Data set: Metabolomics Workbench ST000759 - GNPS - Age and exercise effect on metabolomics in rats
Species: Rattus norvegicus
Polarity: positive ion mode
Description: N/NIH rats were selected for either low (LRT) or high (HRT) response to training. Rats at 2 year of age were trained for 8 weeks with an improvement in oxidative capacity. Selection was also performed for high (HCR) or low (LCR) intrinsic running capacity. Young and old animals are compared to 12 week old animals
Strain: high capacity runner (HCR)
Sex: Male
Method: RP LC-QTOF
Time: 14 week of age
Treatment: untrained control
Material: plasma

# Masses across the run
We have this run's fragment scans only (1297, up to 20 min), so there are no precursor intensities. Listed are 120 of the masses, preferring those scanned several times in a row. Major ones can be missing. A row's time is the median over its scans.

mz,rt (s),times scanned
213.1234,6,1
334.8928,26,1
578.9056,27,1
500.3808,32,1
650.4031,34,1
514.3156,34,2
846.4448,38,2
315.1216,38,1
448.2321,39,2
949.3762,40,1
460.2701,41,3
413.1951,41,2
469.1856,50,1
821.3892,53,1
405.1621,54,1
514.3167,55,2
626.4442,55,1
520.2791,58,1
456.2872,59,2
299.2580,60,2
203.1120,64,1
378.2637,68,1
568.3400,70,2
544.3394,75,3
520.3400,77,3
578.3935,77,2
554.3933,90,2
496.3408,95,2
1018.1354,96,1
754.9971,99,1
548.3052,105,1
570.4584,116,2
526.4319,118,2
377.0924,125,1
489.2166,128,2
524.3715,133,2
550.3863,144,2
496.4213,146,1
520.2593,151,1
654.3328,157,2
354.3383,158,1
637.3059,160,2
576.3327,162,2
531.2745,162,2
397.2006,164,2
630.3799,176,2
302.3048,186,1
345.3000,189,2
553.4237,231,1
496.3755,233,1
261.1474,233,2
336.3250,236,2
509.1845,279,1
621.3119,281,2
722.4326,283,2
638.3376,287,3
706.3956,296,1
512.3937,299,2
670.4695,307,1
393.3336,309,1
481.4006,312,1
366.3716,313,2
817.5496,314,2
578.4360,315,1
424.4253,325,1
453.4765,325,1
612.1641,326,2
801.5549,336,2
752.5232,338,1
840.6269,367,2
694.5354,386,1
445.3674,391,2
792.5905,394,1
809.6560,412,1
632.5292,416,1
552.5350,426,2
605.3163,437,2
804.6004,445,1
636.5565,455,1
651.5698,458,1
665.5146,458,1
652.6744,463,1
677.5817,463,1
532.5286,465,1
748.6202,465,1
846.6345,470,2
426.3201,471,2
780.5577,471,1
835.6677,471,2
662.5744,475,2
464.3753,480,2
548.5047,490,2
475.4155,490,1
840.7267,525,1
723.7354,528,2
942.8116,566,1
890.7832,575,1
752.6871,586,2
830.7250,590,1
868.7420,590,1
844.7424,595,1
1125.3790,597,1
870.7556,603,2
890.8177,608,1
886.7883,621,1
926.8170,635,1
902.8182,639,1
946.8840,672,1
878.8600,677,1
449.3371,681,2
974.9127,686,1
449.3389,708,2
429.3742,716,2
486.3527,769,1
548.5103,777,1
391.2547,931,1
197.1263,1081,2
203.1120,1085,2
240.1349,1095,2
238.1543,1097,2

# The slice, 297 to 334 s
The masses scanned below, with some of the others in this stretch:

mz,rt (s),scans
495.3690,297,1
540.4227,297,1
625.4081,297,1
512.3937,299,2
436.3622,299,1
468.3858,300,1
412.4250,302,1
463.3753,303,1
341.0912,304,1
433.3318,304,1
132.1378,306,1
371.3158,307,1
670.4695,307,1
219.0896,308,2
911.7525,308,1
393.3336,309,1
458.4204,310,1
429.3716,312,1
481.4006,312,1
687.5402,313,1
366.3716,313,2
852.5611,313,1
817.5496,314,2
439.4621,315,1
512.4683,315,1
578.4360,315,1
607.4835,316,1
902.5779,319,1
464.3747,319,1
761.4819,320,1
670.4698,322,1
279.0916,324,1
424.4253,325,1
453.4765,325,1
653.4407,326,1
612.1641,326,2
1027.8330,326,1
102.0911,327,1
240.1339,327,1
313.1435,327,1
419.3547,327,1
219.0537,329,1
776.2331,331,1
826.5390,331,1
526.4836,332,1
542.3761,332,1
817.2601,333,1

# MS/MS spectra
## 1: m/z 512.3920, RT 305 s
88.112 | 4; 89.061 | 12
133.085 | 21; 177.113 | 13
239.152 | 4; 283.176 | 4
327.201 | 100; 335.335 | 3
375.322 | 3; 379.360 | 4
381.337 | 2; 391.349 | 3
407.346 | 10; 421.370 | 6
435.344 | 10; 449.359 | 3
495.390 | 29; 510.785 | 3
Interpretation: Best ion formula, uncertain: C29H54NO6+. This scan alone may not settle the call.

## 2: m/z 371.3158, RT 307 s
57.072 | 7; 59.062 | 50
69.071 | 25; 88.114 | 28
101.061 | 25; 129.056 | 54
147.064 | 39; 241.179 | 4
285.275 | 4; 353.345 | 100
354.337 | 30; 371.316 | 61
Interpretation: Best ion formula, uncertain: C22H43O4+. This spectrum alone may not be enough to confirm it.

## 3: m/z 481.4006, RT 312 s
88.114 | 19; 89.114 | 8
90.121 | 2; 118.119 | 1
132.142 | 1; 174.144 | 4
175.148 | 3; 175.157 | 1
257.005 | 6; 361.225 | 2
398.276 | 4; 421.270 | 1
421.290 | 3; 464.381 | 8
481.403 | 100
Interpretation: Best ion formula, uncertain: C28H53N2O4+. Another ion of the same compound would help confirm this.

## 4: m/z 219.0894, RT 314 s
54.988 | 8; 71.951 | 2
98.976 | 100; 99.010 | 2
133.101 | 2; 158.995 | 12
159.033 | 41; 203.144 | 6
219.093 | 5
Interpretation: Reads as metal adduct ion. Estimated probability 0.71.

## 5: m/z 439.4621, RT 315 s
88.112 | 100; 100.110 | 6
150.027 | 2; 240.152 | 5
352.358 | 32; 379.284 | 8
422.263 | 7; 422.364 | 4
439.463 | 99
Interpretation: Best ion formula, uncertain: C28H59N2O+. Estimated probability 0.77.
Fragment ions: 439.463 C28H59N2O+ (precursor) | 352.358 C23H46NO+ (loss of C5H13N) | 88.112 C5H14N+

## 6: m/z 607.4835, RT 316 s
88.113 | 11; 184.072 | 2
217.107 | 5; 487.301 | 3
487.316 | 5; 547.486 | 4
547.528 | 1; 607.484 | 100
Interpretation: Best ion formula, uncertain: C32H68N2O6P+.

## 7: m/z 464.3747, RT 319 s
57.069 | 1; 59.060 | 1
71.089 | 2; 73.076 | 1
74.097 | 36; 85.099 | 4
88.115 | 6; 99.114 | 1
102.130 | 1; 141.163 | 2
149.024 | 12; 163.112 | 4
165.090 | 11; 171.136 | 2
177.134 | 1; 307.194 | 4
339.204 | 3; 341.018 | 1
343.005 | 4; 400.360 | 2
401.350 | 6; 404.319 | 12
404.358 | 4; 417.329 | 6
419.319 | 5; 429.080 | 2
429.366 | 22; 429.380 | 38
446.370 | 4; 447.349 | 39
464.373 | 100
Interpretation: Best ion formula, uncertain: C28H50NO4+. Estimated probability 0.54.
Fragment ions: 464.373 C28H50NO4+ (precursor) | 447.349 C28H47O4+ (loss of NH3) | 419.319 C26H43O4+ (loss of C2H7N) | 404.319 C25H42NO3+ (loss of C3H8O) | 400.360 C27H46NO+ (loss of CH2O2 + H2O) | 165.090 C10H13O2+ | 163.112 C11H15O+ | 149.024 C8H5O3+ | 141.163 C10H21+ | 74.097 C4H12N+

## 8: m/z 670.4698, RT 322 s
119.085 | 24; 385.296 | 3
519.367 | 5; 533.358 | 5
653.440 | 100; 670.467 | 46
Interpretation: Ion C40H64NO7+, likely [M+NH4]+ of C40H60O7; structure open. Estimated probability 0.79.
Fragment ions: 670.467 C40H64NO7+ (precursor) | 653.440 C40H61O7+ (loss of NH3) | 519.367 C31H51O6+ (loss of C9H13NO) | 119.085 C9H11+

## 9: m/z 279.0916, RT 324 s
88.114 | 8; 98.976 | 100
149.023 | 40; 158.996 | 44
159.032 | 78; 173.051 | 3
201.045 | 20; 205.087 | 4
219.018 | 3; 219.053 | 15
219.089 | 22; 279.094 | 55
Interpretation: Reads as metal adduct ion. Estimated probability 0.56.

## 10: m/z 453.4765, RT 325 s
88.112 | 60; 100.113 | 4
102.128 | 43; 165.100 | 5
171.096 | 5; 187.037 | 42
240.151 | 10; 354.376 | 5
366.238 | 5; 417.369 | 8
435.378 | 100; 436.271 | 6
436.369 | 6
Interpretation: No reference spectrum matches. Formula: undetermined. By mass alone: 102.128 C6H16N+, 88.112 C5H14N+.

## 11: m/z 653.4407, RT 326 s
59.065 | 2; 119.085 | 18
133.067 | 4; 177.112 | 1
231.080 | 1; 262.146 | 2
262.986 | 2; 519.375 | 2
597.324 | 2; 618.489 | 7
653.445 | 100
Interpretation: Appears at about the same time as scan 8, and together they fit one molecule, C40H60O7, as [M+NH4]+ there and [M+H]+ here. That would make the ion C40H61O7+.
Fragment ions: 653.445 C40H61O7+ (precursor) | 231.080 C17H11O+ | 119.085 C9H11+

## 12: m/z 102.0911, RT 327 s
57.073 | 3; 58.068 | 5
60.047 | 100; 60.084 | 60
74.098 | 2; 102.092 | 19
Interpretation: Best ion formula, uncertain: C5H12NO+.

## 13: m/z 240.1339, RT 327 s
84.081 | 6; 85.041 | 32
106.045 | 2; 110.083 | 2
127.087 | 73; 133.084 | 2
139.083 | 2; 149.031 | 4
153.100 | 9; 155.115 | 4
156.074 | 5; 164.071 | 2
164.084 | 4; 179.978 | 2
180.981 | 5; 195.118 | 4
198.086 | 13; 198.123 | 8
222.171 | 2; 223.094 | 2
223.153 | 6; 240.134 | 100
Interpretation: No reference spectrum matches. Formula: undetermined. Losses from the precursor: C2H2O to 198.123, C3H6 to 198.086. By mass alone: 84.081 C5H10N+.

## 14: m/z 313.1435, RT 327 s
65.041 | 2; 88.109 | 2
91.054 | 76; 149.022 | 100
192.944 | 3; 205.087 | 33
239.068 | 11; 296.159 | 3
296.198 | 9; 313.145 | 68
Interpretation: [M+H]+ of C19H20O4; probably Benzyl butyl phthalate, CCCCOC(=O)c1ccccc1C(=O)OCc1ccccc1 or a near isomer. Estimated probability 0.81. Class: Benzene and substituted derivatives.
Chance of each structure for C19H20O4 [M+H]+: 45% Benzyl butyl phthalate, CCCCOC(=O)c1ccccc1C(=O)OCc1ccccc1 | 55% something else
Fragment ions: 313.145 C19H21O4+ (precursor) | 205.087 C12H13O3+ (loss of C7H8O) | 149.022 C8H5O3+ (loss of C11H16O) | 91.054 C7H7+

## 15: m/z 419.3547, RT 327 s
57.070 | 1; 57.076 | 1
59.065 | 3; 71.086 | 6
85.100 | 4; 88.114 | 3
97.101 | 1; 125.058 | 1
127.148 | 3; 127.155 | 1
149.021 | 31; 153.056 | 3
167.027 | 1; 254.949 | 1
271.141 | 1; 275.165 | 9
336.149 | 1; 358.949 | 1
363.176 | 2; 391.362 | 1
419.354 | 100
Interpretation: Best ion formula, uncertain: C27H47O3+. This scan alone may not settle the call.

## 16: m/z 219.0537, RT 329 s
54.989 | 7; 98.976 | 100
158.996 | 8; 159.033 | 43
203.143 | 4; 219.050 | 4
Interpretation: Reads as metal adduct ion. Estimated probability 0.60.

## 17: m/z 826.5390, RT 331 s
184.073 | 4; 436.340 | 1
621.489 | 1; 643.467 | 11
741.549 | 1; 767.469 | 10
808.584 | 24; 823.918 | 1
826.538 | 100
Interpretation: Composition C46H78NNaO8P+; not identified further. Estimated probability 0.99.
Fragment ions: 826.538 C46H78NNaO8P+ (precursor) | 767.469 C43H69NaO8P+ (loss of C3H9N)

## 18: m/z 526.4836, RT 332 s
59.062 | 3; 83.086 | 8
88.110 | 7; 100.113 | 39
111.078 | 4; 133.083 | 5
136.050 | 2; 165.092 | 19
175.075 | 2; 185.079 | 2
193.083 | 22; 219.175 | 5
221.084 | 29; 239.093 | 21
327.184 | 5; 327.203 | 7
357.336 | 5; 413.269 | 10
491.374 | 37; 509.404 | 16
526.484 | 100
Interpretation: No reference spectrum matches. Formula: undetermined. By mass alone: 100.113 C6H14N+, 83.086 C6H11+.

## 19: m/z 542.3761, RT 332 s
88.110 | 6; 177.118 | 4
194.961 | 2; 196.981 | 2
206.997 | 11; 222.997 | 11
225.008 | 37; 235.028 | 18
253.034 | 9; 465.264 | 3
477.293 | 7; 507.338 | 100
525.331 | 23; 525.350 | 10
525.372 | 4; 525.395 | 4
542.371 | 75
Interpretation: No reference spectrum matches. Formula: undetermined. Losses from the precursor: NH3 to 525.350, H2O + NH3 to 507.338.

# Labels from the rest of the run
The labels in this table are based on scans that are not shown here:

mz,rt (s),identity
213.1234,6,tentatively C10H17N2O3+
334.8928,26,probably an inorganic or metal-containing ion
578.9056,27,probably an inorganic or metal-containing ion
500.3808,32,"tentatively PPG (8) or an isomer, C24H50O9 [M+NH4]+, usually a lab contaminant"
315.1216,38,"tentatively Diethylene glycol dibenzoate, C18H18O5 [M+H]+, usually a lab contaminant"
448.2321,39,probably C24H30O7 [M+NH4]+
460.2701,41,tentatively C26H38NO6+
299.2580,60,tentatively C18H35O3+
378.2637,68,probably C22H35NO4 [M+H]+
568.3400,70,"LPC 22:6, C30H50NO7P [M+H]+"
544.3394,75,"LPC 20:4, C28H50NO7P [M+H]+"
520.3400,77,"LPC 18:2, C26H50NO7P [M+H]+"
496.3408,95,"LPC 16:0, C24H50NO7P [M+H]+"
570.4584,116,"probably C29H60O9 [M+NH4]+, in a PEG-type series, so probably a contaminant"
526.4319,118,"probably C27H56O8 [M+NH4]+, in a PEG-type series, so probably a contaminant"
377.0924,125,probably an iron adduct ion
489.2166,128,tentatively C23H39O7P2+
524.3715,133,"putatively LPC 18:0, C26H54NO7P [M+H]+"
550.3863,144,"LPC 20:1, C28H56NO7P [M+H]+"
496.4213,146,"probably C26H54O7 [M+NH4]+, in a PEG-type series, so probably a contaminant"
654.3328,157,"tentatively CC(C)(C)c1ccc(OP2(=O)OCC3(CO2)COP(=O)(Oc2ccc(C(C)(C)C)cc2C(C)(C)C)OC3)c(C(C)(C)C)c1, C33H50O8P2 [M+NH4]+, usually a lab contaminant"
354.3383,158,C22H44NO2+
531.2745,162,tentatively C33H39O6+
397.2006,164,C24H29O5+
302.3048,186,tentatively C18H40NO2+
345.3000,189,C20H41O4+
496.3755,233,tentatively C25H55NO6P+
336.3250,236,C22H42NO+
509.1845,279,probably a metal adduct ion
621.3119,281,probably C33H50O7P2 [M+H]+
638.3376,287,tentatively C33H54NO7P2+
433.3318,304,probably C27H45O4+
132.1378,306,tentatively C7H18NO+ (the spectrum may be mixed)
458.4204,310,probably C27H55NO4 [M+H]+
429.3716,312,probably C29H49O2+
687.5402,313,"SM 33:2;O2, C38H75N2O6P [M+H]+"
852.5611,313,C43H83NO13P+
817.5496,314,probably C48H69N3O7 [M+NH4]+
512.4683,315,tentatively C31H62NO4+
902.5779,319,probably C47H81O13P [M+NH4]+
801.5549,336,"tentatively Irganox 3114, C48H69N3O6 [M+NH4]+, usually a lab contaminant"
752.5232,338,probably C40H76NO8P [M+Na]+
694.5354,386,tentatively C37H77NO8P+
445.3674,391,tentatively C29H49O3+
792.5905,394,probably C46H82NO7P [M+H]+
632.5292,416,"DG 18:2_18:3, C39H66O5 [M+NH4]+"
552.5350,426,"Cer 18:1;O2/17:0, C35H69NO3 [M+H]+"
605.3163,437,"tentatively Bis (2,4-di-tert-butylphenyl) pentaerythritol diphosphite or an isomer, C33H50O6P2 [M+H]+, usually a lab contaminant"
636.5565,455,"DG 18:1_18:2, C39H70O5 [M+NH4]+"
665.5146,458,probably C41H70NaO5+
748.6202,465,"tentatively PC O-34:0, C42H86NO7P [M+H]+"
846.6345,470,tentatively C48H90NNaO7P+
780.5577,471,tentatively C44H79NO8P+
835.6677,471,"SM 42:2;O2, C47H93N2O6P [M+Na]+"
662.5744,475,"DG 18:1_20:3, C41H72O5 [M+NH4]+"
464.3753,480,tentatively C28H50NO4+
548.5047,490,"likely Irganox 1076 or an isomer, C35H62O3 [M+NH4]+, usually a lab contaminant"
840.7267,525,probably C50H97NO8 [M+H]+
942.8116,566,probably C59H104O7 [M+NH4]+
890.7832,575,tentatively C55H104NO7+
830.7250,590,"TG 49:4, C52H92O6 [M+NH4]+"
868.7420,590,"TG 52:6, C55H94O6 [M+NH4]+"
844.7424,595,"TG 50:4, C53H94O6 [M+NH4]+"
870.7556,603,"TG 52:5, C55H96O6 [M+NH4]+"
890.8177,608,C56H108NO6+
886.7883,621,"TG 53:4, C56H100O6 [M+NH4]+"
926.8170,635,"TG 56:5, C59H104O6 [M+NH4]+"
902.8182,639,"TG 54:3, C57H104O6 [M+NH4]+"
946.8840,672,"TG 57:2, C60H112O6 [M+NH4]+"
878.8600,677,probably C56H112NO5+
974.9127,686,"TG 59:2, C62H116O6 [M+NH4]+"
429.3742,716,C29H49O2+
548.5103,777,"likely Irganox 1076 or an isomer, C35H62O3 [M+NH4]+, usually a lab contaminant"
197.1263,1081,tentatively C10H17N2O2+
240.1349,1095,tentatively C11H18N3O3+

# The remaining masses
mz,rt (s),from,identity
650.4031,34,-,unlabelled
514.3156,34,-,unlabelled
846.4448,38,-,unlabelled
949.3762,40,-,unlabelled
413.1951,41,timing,probably [M+H-H2O]+ of the molecule that gives 448.2321 (C24H30O7)
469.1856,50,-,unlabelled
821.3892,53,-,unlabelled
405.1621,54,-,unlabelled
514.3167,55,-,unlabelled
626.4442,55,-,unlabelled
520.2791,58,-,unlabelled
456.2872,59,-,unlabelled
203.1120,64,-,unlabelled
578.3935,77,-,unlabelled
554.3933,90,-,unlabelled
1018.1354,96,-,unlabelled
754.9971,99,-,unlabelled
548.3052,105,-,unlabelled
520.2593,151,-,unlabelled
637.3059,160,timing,"probably [M+H]+ of the molecule that gives 654.3328 (C33H50O8P2), usually a lab contaminant"
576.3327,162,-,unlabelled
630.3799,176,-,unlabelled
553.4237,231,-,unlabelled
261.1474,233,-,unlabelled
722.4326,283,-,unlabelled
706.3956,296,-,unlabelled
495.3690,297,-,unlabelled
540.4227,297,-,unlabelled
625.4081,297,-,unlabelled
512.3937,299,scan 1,tentatively C29H54NO6+
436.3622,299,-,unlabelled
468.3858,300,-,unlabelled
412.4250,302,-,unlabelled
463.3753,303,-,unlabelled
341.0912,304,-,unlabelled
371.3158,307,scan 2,tentatively C22H43O4+
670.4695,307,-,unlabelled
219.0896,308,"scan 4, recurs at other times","probably a metal adduct ion (perhaps background, or a peak's tail)"
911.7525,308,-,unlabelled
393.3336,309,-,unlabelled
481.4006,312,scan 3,tentatively C28H53N2O4+
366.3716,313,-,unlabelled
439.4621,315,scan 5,tentatively C28H59N2O+
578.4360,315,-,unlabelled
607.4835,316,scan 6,tentatively C32H68N2O6P+
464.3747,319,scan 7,tentatively C28H50NO4+
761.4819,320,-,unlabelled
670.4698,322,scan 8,probably C40H60O7 [M+NH4]+
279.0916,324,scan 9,probably a metal adduct ion
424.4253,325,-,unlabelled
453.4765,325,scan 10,unlabelled
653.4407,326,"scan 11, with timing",probably [M+H]+ of the molecule that gives 670.4698 (C40H60O7)
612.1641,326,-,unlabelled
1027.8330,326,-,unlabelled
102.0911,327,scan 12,tentatively C5H12NO+
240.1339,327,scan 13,unlabelled
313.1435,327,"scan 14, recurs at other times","likely Benzyl butyl phthalate or an isomer, C19H20O4 [M+H]+, usually a lab contaminant (perhaps background, or a peak's tail)"
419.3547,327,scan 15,tentatively C27H47O3+
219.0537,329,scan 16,probably a metal adduct ion
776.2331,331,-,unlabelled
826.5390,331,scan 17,C46H78NNaO8P+
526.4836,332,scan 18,unlabelled
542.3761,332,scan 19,unlabelled
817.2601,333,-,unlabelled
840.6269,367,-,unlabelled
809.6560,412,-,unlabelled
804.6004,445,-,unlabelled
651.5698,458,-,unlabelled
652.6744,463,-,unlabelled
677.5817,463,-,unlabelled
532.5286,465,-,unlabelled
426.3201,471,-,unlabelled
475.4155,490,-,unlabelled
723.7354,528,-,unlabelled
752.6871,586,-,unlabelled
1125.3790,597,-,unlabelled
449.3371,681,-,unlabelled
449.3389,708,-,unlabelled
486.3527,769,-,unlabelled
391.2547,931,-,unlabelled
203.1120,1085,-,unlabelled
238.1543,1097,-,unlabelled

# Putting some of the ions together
- At 39 s, 2 masses probably come from one molecule, C24H30O7: 448.2321 [M+NH4]+ and 413.1951 [M+H-H2O]+.
- At 157 s, 2 masses probably come from one molecule, tentatively CC(C)(C)c1ccc(OP2(=O)OCC3(CO2)COP(=O)(Oc2ccc(C(C)(C)C)cc2C(C)(C)C)OC3)c(C(C)(C)C)c1 (C33H50O8P2), usually a lab contaminant: 654.3328 [M+NH4]+ and 637.3059 [M+H]+.
- At 322 s, 2 masses probably come from one molecule, C40H60O7: 670.4698 [M+NH4]+ and 653.4407 [M+H]+.